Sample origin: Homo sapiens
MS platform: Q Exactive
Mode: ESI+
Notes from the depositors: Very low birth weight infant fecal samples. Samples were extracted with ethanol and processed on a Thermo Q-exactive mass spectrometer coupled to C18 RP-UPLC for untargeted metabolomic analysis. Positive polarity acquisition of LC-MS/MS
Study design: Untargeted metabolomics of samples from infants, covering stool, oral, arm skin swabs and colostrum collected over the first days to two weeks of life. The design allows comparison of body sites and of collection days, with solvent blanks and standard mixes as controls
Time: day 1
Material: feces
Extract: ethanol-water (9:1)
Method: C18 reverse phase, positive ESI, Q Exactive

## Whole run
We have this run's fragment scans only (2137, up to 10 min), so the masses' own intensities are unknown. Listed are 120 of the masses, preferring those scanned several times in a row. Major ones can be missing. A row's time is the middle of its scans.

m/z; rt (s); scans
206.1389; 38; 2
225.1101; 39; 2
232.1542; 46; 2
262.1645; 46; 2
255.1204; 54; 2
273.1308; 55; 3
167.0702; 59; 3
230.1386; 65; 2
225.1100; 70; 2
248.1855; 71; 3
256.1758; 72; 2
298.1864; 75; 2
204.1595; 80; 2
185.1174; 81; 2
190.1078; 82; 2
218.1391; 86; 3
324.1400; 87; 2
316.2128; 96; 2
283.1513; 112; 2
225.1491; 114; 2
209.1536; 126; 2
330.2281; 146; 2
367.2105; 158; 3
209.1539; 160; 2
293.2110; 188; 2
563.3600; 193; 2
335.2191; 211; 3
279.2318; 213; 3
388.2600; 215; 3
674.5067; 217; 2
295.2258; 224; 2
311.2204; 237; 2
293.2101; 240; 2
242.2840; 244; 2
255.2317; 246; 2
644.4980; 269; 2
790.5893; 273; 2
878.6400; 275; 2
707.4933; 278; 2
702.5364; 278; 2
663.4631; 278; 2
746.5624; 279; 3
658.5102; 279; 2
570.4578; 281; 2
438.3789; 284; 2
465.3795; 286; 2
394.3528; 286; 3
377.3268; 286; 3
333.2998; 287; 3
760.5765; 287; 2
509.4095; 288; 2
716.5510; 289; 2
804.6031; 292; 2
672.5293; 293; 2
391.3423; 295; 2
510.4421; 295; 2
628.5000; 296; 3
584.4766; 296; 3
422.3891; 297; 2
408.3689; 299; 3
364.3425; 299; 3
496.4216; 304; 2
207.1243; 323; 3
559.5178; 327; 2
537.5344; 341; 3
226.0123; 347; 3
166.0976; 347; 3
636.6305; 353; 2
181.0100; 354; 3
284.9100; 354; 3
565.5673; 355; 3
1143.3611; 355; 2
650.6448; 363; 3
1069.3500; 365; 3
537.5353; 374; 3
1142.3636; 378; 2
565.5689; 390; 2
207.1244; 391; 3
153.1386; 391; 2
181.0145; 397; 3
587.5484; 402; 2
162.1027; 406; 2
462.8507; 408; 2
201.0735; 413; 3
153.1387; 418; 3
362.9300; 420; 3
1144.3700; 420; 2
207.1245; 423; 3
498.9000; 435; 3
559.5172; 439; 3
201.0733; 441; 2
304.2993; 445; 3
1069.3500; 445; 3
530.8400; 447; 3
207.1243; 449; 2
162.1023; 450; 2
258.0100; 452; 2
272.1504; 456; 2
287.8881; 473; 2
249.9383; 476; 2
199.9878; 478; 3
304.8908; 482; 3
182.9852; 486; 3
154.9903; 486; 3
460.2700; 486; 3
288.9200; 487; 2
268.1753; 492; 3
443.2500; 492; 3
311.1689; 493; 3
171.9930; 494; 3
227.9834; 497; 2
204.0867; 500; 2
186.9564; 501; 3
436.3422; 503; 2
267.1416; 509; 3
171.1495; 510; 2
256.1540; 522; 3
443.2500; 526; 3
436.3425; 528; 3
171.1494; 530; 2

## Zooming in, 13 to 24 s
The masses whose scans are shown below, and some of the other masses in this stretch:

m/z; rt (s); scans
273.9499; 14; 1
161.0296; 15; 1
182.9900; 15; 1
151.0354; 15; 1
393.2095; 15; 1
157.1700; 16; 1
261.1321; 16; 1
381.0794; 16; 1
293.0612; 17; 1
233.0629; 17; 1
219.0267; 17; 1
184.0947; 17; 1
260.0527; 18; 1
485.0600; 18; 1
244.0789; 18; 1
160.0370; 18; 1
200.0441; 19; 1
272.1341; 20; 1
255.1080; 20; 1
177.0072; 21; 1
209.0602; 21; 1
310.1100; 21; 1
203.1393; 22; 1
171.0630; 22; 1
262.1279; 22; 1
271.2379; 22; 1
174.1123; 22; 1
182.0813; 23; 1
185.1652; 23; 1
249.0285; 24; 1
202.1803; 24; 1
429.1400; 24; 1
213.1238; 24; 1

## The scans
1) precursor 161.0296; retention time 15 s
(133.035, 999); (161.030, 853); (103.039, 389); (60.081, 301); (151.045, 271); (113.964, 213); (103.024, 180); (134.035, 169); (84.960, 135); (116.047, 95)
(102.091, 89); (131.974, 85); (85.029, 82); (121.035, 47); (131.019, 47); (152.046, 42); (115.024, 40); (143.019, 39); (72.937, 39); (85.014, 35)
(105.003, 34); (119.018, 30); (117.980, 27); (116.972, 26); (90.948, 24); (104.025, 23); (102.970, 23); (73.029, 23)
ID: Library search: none. Formula: undetermined. Precursor loses CO to 133.035.

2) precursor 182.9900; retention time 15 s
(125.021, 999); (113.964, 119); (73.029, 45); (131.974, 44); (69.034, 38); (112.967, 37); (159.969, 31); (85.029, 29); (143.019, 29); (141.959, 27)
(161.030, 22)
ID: Reads as inorganic or metal-containing ion. This scan alone may not settle the call. Confidence 0.78.

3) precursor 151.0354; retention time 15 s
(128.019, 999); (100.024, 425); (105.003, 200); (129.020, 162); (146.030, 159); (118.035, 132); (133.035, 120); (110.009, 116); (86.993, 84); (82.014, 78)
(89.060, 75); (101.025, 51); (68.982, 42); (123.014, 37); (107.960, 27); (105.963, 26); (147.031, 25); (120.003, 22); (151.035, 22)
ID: Likely magnesium adduct ion: MgC5H7N2O2+. Confidence 0.79.

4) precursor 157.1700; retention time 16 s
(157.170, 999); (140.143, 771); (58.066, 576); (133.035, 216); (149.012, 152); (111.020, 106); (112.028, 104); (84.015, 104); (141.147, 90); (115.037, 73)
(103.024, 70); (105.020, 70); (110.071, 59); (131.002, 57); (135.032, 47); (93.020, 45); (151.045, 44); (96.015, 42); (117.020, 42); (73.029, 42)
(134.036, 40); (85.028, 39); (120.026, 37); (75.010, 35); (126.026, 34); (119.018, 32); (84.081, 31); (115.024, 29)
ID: Ion C9H21N2+, likely [M+H]+ of C9H20N2; structure open. Confidence 0.77.
Peak formulas, by exact mass:
  157.170: precursor
  140.143: C9H18N+ (NH3 lost)
  84.081: C5H10N+ (C4H11N lost)
  58.066: C3H8N+ (C6H13N lost)

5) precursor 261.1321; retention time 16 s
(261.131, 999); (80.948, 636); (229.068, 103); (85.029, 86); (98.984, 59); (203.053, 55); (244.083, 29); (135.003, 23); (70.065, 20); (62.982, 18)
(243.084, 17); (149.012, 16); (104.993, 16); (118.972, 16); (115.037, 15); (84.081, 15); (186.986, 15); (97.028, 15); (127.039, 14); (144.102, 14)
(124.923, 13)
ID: Best ion formula, uncertain: C10H22NaO6+. This ion alone may not settle the call.

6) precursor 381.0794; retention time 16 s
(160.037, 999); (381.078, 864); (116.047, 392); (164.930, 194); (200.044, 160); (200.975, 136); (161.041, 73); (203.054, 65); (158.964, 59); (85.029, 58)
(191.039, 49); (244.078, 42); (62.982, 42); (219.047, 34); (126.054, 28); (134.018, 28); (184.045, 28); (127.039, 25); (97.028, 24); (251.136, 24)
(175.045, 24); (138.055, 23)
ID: Best ion formula, uncertain: C15H18NaO10+. This scan alone may not settle the call. Confidence 0.78.
Peak formulas, by exact mass:
  381.078: precursor
  200.044: C10H9NaO3+•
  85.029: C4H5O2+

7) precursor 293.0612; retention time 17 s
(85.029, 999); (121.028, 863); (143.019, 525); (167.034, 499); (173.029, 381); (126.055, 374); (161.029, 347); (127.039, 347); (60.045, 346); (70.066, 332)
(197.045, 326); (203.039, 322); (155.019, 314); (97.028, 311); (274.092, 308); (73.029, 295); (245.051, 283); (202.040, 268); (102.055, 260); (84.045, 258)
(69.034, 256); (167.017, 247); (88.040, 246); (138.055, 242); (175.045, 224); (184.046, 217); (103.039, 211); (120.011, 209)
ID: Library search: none. Ranked ion formulas (unconfirmed): C9H13N2O9+ 0.37. Low-mass fragments fit 103.039 C4H7O3+, 102.055 C4H8NO2+, 88.040 C3H6NO2+, 85.029 C4H5O2+, 84.045 C4H6NO+, 73.029 C3H5O2+, 70.066 C4H8N+, 69.034 C4H5O+, 60.045 C2H6NO+. Possible markers: 84.045 (glutamate or glutamine fragment), 70.066 (proline immonium).

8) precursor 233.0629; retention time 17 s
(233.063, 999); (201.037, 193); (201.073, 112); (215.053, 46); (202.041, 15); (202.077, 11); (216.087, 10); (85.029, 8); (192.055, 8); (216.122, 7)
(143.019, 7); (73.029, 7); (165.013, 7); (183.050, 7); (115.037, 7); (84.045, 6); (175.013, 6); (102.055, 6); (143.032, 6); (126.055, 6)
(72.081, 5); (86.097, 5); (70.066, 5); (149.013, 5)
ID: Ion C7H14NaO7+, likely [M+Na]+ of C7H14O7; structure open. This scan alone may not settle the call. Confidence 0.86.
Peak formulas, by exact mass:
  233.063: precursor
  215.053: C7H12NaO6+ (H2O lost)
  201.037: C6H10NaO6+ (CH4O lost)
  85.029: C4H5O2+

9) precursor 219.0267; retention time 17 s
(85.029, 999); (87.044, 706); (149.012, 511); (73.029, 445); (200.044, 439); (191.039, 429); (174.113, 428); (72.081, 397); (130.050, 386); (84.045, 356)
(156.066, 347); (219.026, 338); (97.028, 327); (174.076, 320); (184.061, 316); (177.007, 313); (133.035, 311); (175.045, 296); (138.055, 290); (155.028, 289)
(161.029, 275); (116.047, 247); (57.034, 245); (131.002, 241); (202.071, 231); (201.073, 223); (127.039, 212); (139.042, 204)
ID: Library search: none. Formula: undetermined. Low-mass fragments fit 130.050 C5H8NO3+, 85.029 C4H5O2+, 84.045 C4H6NO+, 73.029 C3H5O2+, 57.034 C3H5O+. Possible markers: 84.045 (glutamate or glutamine fragment).

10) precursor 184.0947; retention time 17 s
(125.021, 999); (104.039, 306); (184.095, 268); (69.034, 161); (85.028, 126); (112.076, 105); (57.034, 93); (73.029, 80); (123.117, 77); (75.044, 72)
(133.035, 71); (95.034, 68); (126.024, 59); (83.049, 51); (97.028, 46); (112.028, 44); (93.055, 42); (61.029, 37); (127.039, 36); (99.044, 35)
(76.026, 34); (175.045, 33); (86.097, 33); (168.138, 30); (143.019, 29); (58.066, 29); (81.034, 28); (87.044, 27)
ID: [M+Na]+ of C7H15NO3, probably Carnitine, C[N+](C)(C)CC(O)CC(=O)O. Confidence 0.76.
Peak formulas, by exact mass:
  184.095: precursor
  125.021: C4H6NaO3+ (C3H9N lost)
  112.076: C6H10NO+
  97.028: C5H5O2+
  93.055: C3H9O3+ (C4H6NNa lost)
  85.028: C4H5O2+ acylcarnitine marker
  83.049: C5H7O+
  75.044: C3H7O2+ (C4H8NNaO lost)
  73.029: C3H5O2+ (C4H10NNaO lost)
  69.034: C4H5O+
  57.034: C3H5O+ (C4H10NNaO2 lost)
Candidates, with the chance of each:
  Carnitine, C[N+](C)(C)CC(O)CC(=O)O as [M+Na]+, p=76%
  C[N+](C)(C)C(CO)CC(=O)[O-] as [M+Na]+ (in silico), p=3%
  none of these, p=21%

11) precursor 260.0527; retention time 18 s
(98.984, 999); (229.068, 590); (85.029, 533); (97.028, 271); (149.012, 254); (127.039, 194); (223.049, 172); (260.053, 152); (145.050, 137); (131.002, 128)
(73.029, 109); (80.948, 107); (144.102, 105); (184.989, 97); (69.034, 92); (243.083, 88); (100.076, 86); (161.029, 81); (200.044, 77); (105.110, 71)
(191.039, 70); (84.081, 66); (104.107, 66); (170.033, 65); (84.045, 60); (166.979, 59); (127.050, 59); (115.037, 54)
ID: Best ion formula, uncertain: C6H15NO8P+. Confidence 0.81.
Peak formulas, by exact mass:
  260.053: precursor
  127.039: C6H7O3+
  104.107: C5H14NO+ (CHO7P lost)
  100.076: C5H10NO+ (CH5O7P lost)
  98.984: H4O4P+ (C6H11NO4 lost)
  97.028: C5H5O2+
  85.029: C4H5O2+
  84.081: C5H10N+ (CH5O8P lost)
  84.045: C4H6NO+
  73.029: C3H5O2+ (C3H10NO6P lost)
  69.034: C4H5O+

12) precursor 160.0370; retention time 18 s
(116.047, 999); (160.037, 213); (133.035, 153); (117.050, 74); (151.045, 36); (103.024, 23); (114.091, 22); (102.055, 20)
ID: Ion C7H7NNaO2+, likely [M+Na]+ of C7H7NO2; structure open. This scan alone may not settle the call. Confidence 0.87.
Peak formulas, by exact mass:
  160.037: precursor
  116.047: C6H7NNa+ (CO2 lost)
Candidates for C7H7NO2 [M+Na]+, with the chance of each:
  Trigonelline, C[n+]1cccc(C(=O)[O-])c1, p=12%
  2-Pyridylacetic acid, O=C(O)Cc1ccccn1, p=9%
  phenylcarbamic acid, O=C(O)Nc1ccccc1, p=5%
  none of these, p=74%

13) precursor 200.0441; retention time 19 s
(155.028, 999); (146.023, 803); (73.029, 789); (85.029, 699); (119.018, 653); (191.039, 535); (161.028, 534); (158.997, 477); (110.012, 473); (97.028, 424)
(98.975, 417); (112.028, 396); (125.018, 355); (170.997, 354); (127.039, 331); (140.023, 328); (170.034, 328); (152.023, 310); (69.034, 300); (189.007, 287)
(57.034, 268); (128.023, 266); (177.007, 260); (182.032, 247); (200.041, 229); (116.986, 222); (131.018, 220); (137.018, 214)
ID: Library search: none. Formula: undetermined. Precursor loses H2O to 182.032, CH2O to 170.034, C2H4O2 to 140.023. Low-mass fragments fit 69.034 C4H5O+, 57.034 C3H5O+.

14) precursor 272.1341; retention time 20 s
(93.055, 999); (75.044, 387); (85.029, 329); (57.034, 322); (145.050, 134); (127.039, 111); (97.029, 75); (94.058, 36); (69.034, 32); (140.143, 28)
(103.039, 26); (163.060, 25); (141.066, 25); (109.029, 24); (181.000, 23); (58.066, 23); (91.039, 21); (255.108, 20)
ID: [M+NH4]+ of C9H18O8; a weak lead is 2-(alpha-galactosyl)glycerol, OCC(CO)OC1OC(CO)C(O)C(O)C1O or something close to it. Confidence 0.58.
Peak formulas, by exact mass:
  145.050: C6H9O4+
  127.039: C6H7O3+
  97.029: C5H5O2+
  93.055: C3H9O3+ (C6H13NO5 lost)
  85.029: C4H5O2+
  75.044: C3H7O2+ (C6H15NO6 lost)
  57.034: C3H5O+

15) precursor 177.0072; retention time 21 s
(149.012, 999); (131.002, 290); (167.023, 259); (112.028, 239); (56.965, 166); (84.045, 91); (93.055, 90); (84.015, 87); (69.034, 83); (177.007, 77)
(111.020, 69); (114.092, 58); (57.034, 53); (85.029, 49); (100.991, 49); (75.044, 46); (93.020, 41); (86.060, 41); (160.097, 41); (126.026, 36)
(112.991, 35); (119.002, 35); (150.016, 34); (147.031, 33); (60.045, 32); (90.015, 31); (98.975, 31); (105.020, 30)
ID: Reads as metal adduct ion. Confidence 0.70.

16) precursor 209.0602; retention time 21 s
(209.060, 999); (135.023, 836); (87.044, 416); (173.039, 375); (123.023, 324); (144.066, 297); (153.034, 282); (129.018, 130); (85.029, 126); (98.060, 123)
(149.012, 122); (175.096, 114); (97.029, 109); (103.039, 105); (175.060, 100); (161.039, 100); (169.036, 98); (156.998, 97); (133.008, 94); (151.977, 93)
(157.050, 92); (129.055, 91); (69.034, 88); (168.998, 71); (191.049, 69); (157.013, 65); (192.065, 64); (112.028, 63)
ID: Likely calcium adduct ion: CaC8H13N2O2+. Confidence 0.61.

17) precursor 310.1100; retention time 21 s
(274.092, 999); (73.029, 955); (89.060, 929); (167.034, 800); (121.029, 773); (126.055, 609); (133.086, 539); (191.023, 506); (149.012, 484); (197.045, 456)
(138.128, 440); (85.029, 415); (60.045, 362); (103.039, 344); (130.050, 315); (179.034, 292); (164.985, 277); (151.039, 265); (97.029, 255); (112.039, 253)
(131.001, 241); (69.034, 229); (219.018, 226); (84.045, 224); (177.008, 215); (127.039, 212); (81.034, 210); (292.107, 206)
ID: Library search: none. Formula: undetermined. Low-mass fragments fit 138.128 C9H16N+, 130.050 C5H8NO3+, 112.039 C5H6NO2+, 103.039 C4H7O3+, 97.029 C5H5O2+, 89.060 C4H9O2+, 85.029 C4H5O2+, 84.045 C4H6NO+, 81.034 C5H5O+, 73.029 C3H5O2+, 69.034 C4H5O+, 60.045 C2H6NO+. Possible markers: 89.060 (polyethylene glycol unit), 84.045 (glutamate or glutamine fragment).

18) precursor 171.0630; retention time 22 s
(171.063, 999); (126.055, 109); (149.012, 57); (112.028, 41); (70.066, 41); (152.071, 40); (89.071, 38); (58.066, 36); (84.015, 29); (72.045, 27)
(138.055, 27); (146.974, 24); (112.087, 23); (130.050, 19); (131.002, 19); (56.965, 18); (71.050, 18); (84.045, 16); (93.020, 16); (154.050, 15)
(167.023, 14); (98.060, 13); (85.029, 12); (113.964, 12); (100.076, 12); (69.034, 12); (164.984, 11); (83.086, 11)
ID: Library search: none. Formula: undetermined. Low-mass fragments fit 130.050 C5H8NO3+, 89.071 C3H9N2O+, 71.050 C4H7O+.

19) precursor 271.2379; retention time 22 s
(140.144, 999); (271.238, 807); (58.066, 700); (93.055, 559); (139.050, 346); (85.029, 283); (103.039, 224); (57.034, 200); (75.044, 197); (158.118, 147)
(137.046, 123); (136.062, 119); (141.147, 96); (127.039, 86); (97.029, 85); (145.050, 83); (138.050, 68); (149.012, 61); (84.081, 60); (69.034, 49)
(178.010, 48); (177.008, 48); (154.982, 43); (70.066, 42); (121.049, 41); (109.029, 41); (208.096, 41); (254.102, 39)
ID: Best ion formula, uncertain: C15H31N2O2+. Confidence 0.61.
Peak formulas, by exact mass:
  271.238: precursor
  158.118: C8H16NO2+ (C7H15N lost)
  140.144: C9H18N+ (C6H13NO2 lost)
  109.029: C6H5O2+
  97.029: C5H5O2+
  85.029: C4H5O2+ (C11H26N2 lost)
  84.081: C5H10N+ (C10H21NO2 lost)
  75.044: C3H7O2+ (C12H24N2 lost)
  70.066: C4H8N+
  69.034: C4H5O+
  58.066: C3H8N+
  57.034: C3H5O+

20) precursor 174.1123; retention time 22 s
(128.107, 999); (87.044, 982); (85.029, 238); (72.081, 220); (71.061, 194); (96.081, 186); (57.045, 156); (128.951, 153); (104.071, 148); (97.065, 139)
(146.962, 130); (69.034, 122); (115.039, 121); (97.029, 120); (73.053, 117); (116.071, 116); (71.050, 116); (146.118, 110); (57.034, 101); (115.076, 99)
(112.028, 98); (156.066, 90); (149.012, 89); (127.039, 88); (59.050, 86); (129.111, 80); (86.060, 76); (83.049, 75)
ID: Ion C8H16NO3+, likely [M+H]+ of C8H15NO3; structure open. Confidence 0.76.
Peak formulas, by exact mass:
  146.118: C7H16NO2+ (CO lost)
  128.107: C7H14NO+ (CH2O2 lost)
  116.071: C5H10NO2+ (C3H6O lost)
  115.076: C6H11O2+ (C2H5NO lost)
  115.039: C5H7O3+ (C3H9N lost)
  104.071: C4H10NO2+ (C4H6O lost)
  97.065: C6H9O+ (C2H7NO2 lost)
  97.029: C5H5O2+
  96.081: C6H10N+ (C2H6O3 lost)
  87.044: C4H7O2+ (C4H9NO lost)
  86.060: C4H8NO+ (C4H8O2 lost)
  85.029: C4H5O2+ (C4H11NO lost)
  83.049: C5H7O+ (C3H9NO2 lost)
  72.081: C4H10N+ (C4H6O3 lost)
  71.050: C4H7O+ (C4H9NO2 lost)
  69.034: C4H5O+ (C4H11NO2 lost)
  59.050: C3H7O+ (C5H9NO2 lost)
  57.034: C3H5O+ (C5H11NO2 lost)

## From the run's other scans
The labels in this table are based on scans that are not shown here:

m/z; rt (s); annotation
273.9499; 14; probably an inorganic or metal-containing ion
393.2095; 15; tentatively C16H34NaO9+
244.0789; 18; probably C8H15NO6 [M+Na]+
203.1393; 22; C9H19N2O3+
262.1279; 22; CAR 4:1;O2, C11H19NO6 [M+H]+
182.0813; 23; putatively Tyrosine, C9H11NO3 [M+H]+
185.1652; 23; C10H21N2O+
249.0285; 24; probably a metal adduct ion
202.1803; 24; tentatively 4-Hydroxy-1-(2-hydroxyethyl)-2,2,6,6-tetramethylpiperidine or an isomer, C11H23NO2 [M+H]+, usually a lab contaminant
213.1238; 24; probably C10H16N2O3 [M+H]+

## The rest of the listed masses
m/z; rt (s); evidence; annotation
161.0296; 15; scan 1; unknown
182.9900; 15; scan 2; probably an inorganic or metal-containing ion
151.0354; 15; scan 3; probably a magnesium adduct ion
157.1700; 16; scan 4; probably C9H20N2 [M+H]+
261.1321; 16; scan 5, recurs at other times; tentatively C10H22NaO6+ (perhaps background, or a peak's tail)
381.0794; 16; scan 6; tentatively C15H18NaO10+
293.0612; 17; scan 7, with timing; probably [M+K]+ of the molecule that gives 272.1341 (tentatively 2-(alpha-galactosyl)glycerol or an isomer)
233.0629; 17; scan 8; probably C7H14O7 [M+Na]+
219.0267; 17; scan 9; unknown
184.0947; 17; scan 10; likely Carnitine, C7H15NO3 [M+Na]+
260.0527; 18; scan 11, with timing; tentatively C6H15NO8P+, though it may just be [M+K]+ of the molecule that gives 244.0789 (C8H15NO6)
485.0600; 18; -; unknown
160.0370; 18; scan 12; probably C7H7NO2 [M+Na]+
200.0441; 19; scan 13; unknown
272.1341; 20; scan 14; tentatively 2-(alpha-galactosyl)glycerol or an isomer, C9H18O8 [M+NH4]+
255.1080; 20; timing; probably [M+H]+ of the molecule that gives 272.1341 (tentatively 2-(alpha-galactosyl)glycerol or an isomer)
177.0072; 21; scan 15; probably a metal adduct ion
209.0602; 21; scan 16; probably a calcium adduct ion
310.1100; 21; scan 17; unknown
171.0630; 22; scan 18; unknown
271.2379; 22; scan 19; tentatively C15H31N2O2+
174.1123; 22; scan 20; probably C8H15NO3 [M+H]+
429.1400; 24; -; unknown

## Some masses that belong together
- At 20 s, 3 masses probably come from one molecule, tentatively 2-(alpha-galactosyl)glycerol or an isomer (C9H18O8): 272.1341 [M+NH4]+, 255.1080 [M+H]+ and 293.0612 [M+K]+.